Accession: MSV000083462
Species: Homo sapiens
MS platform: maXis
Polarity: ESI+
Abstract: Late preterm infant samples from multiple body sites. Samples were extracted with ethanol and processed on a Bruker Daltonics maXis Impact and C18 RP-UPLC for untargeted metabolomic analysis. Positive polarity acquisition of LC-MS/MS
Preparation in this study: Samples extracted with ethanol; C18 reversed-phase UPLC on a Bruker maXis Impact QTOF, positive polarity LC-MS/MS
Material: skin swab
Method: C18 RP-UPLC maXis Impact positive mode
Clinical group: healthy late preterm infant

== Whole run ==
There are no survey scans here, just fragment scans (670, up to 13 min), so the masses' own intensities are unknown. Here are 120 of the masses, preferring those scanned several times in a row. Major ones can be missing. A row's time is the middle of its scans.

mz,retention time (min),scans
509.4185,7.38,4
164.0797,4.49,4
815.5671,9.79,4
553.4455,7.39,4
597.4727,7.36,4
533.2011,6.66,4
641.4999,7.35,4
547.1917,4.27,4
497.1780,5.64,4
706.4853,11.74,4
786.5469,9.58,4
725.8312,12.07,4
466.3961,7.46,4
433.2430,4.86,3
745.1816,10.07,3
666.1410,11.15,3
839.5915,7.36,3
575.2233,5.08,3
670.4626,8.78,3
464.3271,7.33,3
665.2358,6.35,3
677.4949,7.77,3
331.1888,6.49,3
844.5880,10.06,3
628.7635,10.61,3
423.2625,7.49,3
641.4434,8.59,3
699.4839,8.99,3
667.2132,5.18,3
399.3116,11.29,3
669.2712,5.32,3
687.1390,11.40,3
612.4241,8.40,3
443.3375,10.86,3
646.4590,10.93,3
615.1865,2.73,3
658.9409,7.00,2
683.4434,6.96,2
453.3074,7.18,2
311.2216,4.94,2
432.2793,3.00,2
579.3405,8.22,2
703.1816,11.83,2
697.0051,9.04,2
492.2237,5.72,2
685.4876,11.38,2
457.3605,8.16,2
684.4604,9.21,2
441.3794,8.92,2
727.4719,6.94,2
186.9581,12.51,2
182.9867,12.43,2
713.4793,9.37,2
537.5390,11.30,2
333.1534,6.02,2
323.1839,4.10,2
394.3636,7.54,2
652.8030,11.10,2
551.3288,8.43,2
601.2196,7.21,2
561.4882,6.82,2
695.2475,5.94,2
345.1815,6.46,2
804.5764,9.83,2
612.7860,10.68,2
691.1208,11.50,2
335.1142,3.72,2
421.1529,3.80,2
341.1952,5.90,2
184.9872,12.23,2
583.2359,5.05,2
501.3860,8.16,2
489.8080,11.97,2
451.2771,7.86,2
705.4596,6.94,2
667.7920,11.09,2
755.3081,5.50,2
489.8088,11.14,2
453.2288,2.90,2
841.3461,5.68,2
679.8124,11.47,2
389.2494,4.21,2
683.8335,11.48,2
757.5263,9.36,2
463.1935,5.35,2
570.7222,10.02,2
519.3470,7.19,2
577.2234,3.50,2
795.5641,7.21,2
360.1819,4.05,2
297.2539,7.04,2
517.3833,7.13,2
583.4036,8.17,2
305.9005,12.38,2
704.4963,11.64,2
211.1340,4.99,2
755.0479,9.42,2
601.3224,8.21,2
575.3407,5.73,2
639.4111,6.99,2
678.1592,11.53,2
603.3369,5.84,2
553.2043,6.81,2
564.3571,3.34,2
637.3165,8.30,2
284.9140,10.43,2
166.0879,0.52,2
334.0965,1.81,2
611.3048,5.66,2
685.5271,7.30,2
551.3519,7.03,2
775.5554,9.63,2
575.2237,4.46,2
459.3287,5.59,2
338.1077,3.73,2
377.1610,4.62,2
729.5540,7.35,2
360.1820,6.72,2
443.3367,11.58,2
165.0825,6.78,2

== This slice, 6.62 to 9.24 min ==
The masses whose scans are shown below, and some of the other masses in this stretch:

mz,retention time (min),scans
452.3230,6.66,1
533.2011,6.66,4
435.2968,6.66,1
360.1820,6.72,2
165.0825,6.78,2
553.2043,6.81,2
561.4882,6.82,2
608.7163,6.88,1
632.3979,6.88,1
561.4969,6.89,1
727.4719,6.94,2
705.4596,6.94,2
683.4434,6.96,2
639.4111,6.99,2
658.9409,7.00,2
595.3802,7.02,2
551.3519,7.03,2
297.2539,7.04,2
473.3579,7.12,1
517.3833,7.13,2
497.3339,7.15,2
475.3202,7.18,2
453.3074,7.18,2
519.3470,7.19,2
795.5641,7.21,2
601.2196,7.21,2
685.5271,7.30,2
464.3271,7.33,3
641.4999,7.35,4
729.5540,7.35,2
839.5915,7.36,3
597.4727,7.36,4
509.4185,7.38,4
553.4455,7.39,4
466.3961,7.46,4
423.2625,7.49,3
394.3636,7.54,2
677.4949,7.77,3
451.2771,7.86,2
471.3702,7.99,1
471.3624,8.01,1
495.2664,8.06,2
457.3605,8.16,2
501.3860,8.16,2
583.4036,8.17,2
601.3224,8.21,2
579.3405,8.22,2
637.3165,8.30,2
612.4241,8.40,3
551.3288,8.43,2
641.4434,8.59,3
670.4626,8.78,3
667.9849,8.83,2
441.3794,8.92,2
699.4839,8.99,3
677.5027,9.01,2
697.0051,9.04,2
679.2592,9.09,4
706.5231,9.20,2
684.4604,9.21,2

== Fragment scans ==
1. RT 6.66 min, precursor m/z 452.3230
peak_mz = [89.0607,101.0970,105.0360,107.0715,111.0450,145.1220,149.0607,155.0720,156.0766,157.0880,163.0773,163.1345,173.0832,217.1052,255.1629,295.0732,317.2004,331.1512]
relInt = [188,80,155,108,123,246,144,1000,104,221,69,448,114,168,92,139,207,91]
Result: Tentatively Bis[2-(2-butoxyethoxy)ethyl] hexandioate, CCCCOCCOCCOC(=O)CCCCC(=O)OCCOCCOCCCC (C22H42O8, [M+NH4]+).
Ranked candidates for C22H42O8 [M+NH4]+:
Bis[2-(2-butoxyethoxy)ethyl] hexandioate, CCCCOCCOCCOC(=O)CCCCC(=O)OCCOCCOCCCC: 67%
bis[2-[2-(2-methylpropoxy)ethoxy]ethyl] hexanedioate, CC(C)COCCOCCOC(=O)CCCCC(=O)OCCOCCOCC(C)C: 5%
not listed: 28%
Peaks:
217.1052 = C10H17O5+
163.1345 = C8H19O3+
163.0773 = C10H11O2+
157.0880 = C8H13O3+
155.0720 = C8H11O3+
149.0607 = C9H9O2+
145.1220 = C8H17O2+
111.0450 = C6H7O2+
107.0715 = C4H11O3+
101.0970 = C6H13O+
89.0607 = C4H9O2+

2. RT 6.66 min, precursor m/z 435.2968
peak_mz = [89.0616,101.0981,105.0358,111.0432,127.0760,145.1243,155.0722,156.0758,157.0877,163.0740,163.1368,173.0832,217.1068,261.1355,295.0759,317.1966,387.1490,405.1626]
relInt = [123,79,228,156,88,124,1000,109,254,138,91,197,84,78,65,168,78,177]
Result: Elutes with scan 1, and the two masses fit one molecule, C22H42O8, as [M+NH4]+ there and [M+H]+ here. Likely Bis[2-(2-butoxyethoxy)ethyl] hexandioate, CCCCOCCOCCOC(=O)CCCCC(=O)OCCOCCOCCCC (C22H42O8, [M+H]+).
Ranked candidates for C22H42O8 [M+H]+:
Bis[2-(2-butoxyethoxy)ethyl] hexandioate, CCCCOCCOCCOC(=O)CCCCC(=O)OCCOCCOCCCC: 73%
bis[2-[2-(2-methylpropoxy)ethoxy]ethyl] hexanedioate, CC(C)COCCOCCOC(=O)CCCCC(=O)OCCOCCOCC(C)C: 5%
not listed: 22%
Peaks:
317.1966 = C16H29O6+
261.1355 = C12H21O6+
217.1068 = C10H17O5+
173.0832 = C8H13O4+
163.0740 = C10H11O2+
157.0877 = C8H13O3+
155.0722 = C8H11O3+
145.1243 = C8H17O2+
127.0760 = C7H11O2+
111.0432 = C6H7O2+
101.0981 = C6H13O+
89.0616 = C4H9O2+

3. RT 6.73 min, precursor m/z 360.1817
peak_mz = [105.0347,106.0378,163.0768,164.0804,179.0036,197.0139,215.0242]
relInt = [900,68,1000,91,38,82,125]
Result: Tentatively Di(propylene glycol) dibenzoate, CC(COCC(C)OC(=O)c1ccccc1)OC(=O)c1ccccc1 (C20H22O5, [M+NH4]+).
Ranked candidates for C20H22O5 [M+NH4]+:
Di(propylene glycol) dibenzoate, CC(COCC(C)OC(=O)c1ccccc1)OC(=O)c1ccccc1: 62%
2-(2-benzoyloxypropoxy)propyl benzoate, CC(COC(=O)c1ccccc1)OCC(C)OC(=O)c1ccccc1: 14%
2-(1-benzoyloxypropan-2-yloxy)propyl benzoate, CC(COC(=O)c1ccccc1)OC(C)COC(=O)c1ccccc1: 6%
3-(3-benzoyloxypropoxy)propyl benzoate, O=C(OCCCOCCCOC(=O)c1ccccc1)c1ccccc1: 4%
not listed: 14%
Peaks:
163.0768 = C10H11O2+
105.0347 = C7H5O+

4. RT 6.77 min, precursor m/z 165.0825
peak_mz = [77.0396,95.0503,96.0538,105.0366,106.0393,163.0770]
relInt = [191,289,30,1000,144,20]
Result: Ion formula probably C10H11O2+. What was isolated is the M+2 isotope of that ion.

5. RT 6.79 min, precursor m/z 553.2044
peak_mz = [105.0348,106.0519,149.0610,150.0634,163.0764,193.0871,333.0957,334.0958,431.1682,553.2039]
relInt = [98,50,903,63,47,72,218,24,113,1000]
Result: Ion formula probably C28H34NaO10+. This scan alone may not settle the call.
Peaks:
553.2039 = C28H34NaO10+ precursor
193.0871 = C11H13O3+
163.0764 = C10H11O2+
149.0610 = C9H9O2+
105.0348 = C7H5O+

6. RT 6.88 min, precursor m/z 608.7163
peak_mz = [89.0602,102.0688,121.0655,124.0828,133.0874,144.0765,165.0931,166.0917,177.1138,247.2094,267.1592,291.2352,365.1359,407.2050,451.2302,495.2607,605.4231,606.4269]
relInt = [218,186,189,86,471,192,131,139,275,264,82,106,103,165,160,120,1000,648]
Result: Low-mass fragments fit 89.0602 C4H9O2+.

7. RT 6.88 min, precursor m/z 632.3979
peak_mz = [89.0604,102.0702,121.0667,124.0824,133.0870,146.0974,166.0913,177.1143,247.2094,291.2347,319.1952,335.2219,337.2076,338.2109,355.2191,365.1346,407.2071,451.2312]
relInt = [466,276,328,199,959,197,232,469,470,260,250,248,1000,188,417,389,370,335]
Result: Low-mass fragments fit 89.0604 C4H9O2+.

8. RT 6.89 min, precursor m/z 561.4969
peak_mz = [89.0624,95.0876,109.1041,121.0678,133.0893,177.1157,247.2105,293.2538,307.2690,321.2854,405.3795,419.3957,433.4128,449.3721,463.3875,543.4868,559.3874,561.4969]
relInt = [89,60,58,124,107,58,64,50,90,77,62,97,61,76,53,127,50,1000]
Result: Precursor loses H2O to 543.4868.

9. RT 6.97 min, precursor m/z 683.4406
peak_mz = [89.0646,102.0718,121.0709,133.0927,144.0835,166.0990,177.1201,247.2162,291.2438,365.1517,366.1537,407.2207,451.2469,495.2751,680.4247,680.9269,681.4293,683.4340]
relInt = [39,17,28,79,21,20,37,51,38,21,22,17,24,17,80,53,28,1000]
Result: Ion formula probably C35H64NaO11+. This scan alone may not settle the call.

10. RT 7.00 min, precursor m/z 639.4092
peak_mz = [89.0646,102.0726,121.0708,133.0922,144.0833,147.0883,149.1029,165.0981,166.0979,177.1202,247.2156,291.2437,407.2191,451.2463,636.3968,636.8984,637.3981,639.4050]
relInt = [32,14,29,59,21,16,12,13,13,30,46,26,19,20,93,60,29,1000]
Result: Ion formula probably C33H60NaO10+. This scan alone may not settle the call.

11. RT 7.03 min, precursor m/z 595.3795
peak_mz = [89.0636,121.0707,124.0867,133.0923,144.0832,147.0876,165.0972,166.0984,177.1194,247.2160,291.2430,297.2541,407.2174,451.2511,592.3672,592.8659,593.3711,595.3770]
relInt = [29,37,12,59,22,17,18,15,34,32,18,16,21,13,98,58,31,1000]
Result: Ion formula probably C31H56NaO9+. This scan alone may not settle the call.

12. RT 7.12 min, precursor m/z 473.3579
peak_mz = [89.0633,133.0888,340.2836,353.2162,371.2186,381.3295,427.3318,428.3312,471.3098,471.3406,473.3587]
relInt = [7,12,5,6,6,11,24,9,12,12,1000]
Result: Ion formula probably C30H49O4+. This scan alone may not settle the call.

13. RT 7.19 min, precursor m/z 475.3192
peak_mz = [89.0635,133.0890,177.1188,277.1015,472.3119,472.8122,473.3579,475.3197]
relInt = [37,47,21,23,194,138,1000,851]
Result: Ion formula probably C27H43N2O5+. This spectrum alone may not be enough to confirm it. Much of the strong signal is not assigned to this ion.

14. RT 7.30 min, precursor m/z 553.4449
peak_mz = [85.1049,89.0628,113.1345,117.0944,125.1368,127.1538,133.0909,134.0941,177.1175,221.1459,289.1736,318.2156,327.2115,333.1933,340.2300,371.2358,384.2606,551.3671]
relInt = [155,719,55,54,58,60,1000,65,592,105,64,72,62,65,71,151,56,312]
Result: Ion formula probably C28H61N2O8+. This ion alone may not settle the call. Much of the strong signal is not assigned to this ion.

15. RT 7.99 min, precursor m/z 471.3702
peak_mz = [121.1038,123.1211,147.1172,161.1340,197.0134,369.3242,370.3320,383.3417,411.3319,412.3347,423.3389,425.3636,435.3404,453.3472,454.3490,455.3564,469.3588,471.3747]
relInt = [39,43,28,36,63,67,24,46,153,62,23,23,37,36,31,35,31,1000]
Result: Ion formula probably C27H51O6+. This scan alone may not settle the call.

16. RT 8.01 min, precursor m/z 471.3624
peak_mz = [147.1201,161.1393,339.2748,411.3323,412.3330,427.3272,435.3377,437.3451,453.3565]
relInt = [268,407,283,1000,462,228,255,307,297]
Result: Ion formula probably C29H47N2O3+. This scan alone may not settle the call.

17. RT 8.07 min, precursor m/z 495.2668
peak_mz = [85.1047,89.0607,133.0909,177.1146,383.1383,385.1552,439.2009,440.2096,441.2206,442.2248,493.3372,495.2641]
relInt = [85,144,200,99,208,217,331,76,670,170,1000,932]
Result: The ion is C30H40O4P+. This scan alone may not settle the call.

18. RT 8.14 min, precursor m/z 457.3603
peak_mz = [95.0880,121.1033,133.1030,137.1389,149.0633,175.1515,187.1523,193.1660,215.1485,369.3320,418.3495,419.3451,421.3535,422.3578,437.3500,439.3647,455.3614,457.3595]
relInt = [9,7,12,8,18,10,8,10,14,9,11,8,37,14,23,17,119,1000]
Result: Low-mass fragments fit 121.1033 C9H13+.

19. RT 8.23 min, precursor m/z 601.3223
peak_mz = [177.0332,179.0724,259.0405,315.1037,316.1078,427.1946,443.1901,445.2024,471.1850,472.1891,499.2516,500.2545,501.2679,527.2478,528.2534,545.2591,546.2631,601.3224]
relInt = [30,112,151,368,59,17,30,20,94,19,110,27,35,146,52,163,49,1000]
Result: Tentative formulas, best first: C30H49O12+, score 0.36. Precursor loses C4H8 to 545.2591.

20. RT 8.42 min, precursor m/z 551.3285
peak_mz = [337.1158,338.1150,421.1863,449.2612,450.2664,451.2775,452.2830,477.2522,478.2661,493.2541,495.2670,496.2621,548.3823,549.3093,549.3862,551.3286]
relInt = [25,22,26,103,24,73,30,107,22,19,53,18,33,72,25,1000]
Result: C33H44FN2O4+; most likely C33H43FN2O4 as [M+H]+. No structure assigned. This scan alone may not settle the call.
Ranked candidates for C33H43FN2O4 [M+H]+:
Cc1nc2c(cc(C3CCC(C)(C)CC3)n2C)c(-c2cc(F)c3c(c2C)CCCO3)c1C(OC(C)(C)C)C(=O)O: 27%
not listed: 73%
Peaks:
551.3286 = C33H44FN2O4+ precursor
495.2670 = C29H36FN2O4+ (loss of C4H8)
493.2541 = C29H34FN2O4+ (loss of C4H10)
477.2522 = C29H34FN2O3+ (loss of C4H10O)
421.1863 = C26H26FO4+
337.1158 = C19H17N2O4+

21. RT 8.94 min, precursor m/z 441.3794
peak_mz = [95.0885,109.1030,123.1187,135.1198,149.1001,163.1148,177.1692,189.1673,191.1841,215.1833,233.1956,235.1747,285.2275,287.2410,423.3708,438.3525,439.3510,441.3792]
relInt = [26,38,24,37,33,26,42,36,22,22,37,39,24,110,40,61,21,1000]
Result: Precursor loses H2O to 423.3708. Low-mass fragments fit 123.1187 C9H15+, 109.1030 C8H13+.

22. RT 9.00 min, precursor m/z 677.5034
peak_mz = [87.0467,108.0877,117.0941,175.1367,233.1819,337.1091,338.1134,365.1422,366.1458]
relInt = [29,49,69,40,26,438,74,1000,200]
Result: Ion formula probably C37H70N2NaO7+. This scan alone may not settle the call.

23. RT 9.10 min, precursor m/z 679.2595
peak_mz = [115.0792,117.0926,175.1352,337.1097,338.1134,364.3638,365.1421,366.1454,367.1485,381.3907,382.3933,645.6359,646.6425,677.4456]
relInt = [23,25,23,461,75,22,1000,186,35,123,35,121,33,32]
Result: Tentative formulas, best first: C33H43O15+, score 0.34.

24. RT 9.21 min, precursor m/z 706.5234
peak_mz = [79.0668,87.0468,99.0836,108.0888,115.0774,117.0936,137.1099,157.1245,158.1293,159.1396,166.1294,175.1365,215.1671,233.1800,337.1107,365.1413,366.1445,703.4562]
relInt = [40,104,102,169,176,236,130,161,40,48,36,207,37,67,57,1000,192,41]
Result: Low-mass fragments fit 157.1245 C9H17O2+, 115.0774 C6H11O2+.

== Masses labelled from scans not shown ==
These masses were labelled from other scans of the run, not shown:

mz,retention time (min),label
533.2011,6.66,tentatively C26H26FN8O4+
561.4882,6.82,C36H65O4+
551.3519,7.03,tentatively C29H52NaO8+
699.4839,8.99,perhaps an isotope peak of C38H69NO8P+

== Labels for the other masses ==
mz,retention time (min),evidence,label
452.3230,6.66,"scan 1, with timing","probably [M+NH4]+ of the molecule that gives 435.2968 (likely Bis[2-(2-butoxyethoxy)ethyl] hexandioate), usually a lab contaminant"
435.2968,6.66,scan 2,"likely Bis[2-(2-butoxyethoxy)ethyl] hexandioate, C22H42O8 [M+H]+, usually a lab contaminant"
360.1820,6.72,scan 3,"tentatively Di(propylene glycol) dibenzoate, C20H22O5 [M+NH4]+, usually a lab contaminant"
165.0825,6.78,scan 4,perhaps an isotope peak of C10H11O2+
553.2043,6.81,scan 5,tentatively C28H34NaO10+
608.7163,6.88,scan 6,unassigned
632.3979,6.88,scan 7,unassigned
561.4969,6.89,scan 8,unassigned
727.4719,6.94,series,"probably a PEG-type polymer or detergent, one of a series with steps of C2H4O"
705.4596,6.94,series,"probably a PEG-type polymer or detergent, one of a series with steps of C2H4O"
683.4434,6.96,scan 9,"tentatively C35H64NaO11+, in a PEG-type series, so probably a contaminant"
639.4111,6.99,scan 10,tentatively C33H60NaO10+
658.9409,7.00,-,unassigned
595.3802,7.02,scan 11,tentatively C31H56NaO9+
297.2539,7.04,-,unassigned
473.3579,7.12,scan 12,tentatively C30H49O4+
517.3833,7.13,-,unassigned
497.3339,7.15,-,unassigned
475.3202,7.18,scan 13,tentatively C27H43N2O5+ (the spectrum may be mixed)
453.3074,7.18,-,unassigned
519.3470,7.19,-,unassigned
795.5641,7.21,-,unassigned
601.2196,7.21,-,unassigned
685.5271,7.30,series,"probably a PEG-type polymer or detergent, one of a series with steps of C2H4O"
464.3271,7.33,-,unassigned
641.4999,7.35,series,"probably a PEG-type polymer or detergent, one of a series with steps of C2H4O"
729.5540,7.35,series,"probably a PEG-type polymer or detergent, one of a series with steps of C2H4O"
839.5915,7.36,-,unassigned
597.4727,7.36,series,"probably a PEG-type polymer or detergent, one of a series with steps of C2H4O"
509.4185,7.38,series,"probably a PEG-type polymer or detergent, one of a series with steps of C2H4O"
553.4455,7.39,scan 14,tentatively C28H61N2O8+ (the spectrum may be mixed)
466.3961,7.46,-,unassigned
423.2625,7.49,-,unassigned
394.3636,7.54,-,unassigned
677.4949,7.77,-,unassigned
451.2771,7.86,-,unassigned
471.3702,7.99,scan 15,tentatively C27H51O6+
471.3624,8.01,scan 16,tentatively C29H47N2O3+
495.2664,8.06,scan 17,probably C30H40O4P+
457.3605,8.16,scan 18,unassigned
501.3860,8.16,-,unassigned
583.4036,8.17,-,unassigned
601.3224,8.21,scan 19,unassigned
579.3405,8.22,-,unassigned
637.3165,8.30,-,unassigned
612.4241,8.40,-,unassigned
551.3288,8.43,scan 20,probably C33H43FN2O4 [M+H]+
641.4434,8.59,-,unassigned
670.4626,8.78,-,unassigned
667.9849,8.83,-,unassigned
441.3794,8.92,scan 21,unassigned
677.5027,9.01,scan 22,tentatively C37H70N2NaO7+
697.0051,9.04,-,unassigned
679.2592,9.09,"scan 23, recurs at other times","unassigned (perhaps background, or a peak's tail)"
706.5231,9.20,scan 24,unassigned
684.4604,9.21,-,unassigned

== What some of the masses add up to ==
- At 6.66 min, 2 masses probably come from one molecule, likely Bis[2-(2-butoxyethoxy)ethyl] hexandioate (C22H42O8), usually a lab contaminant: 435.2968 [M+H]+ and 452.3230 [M+NH4]+.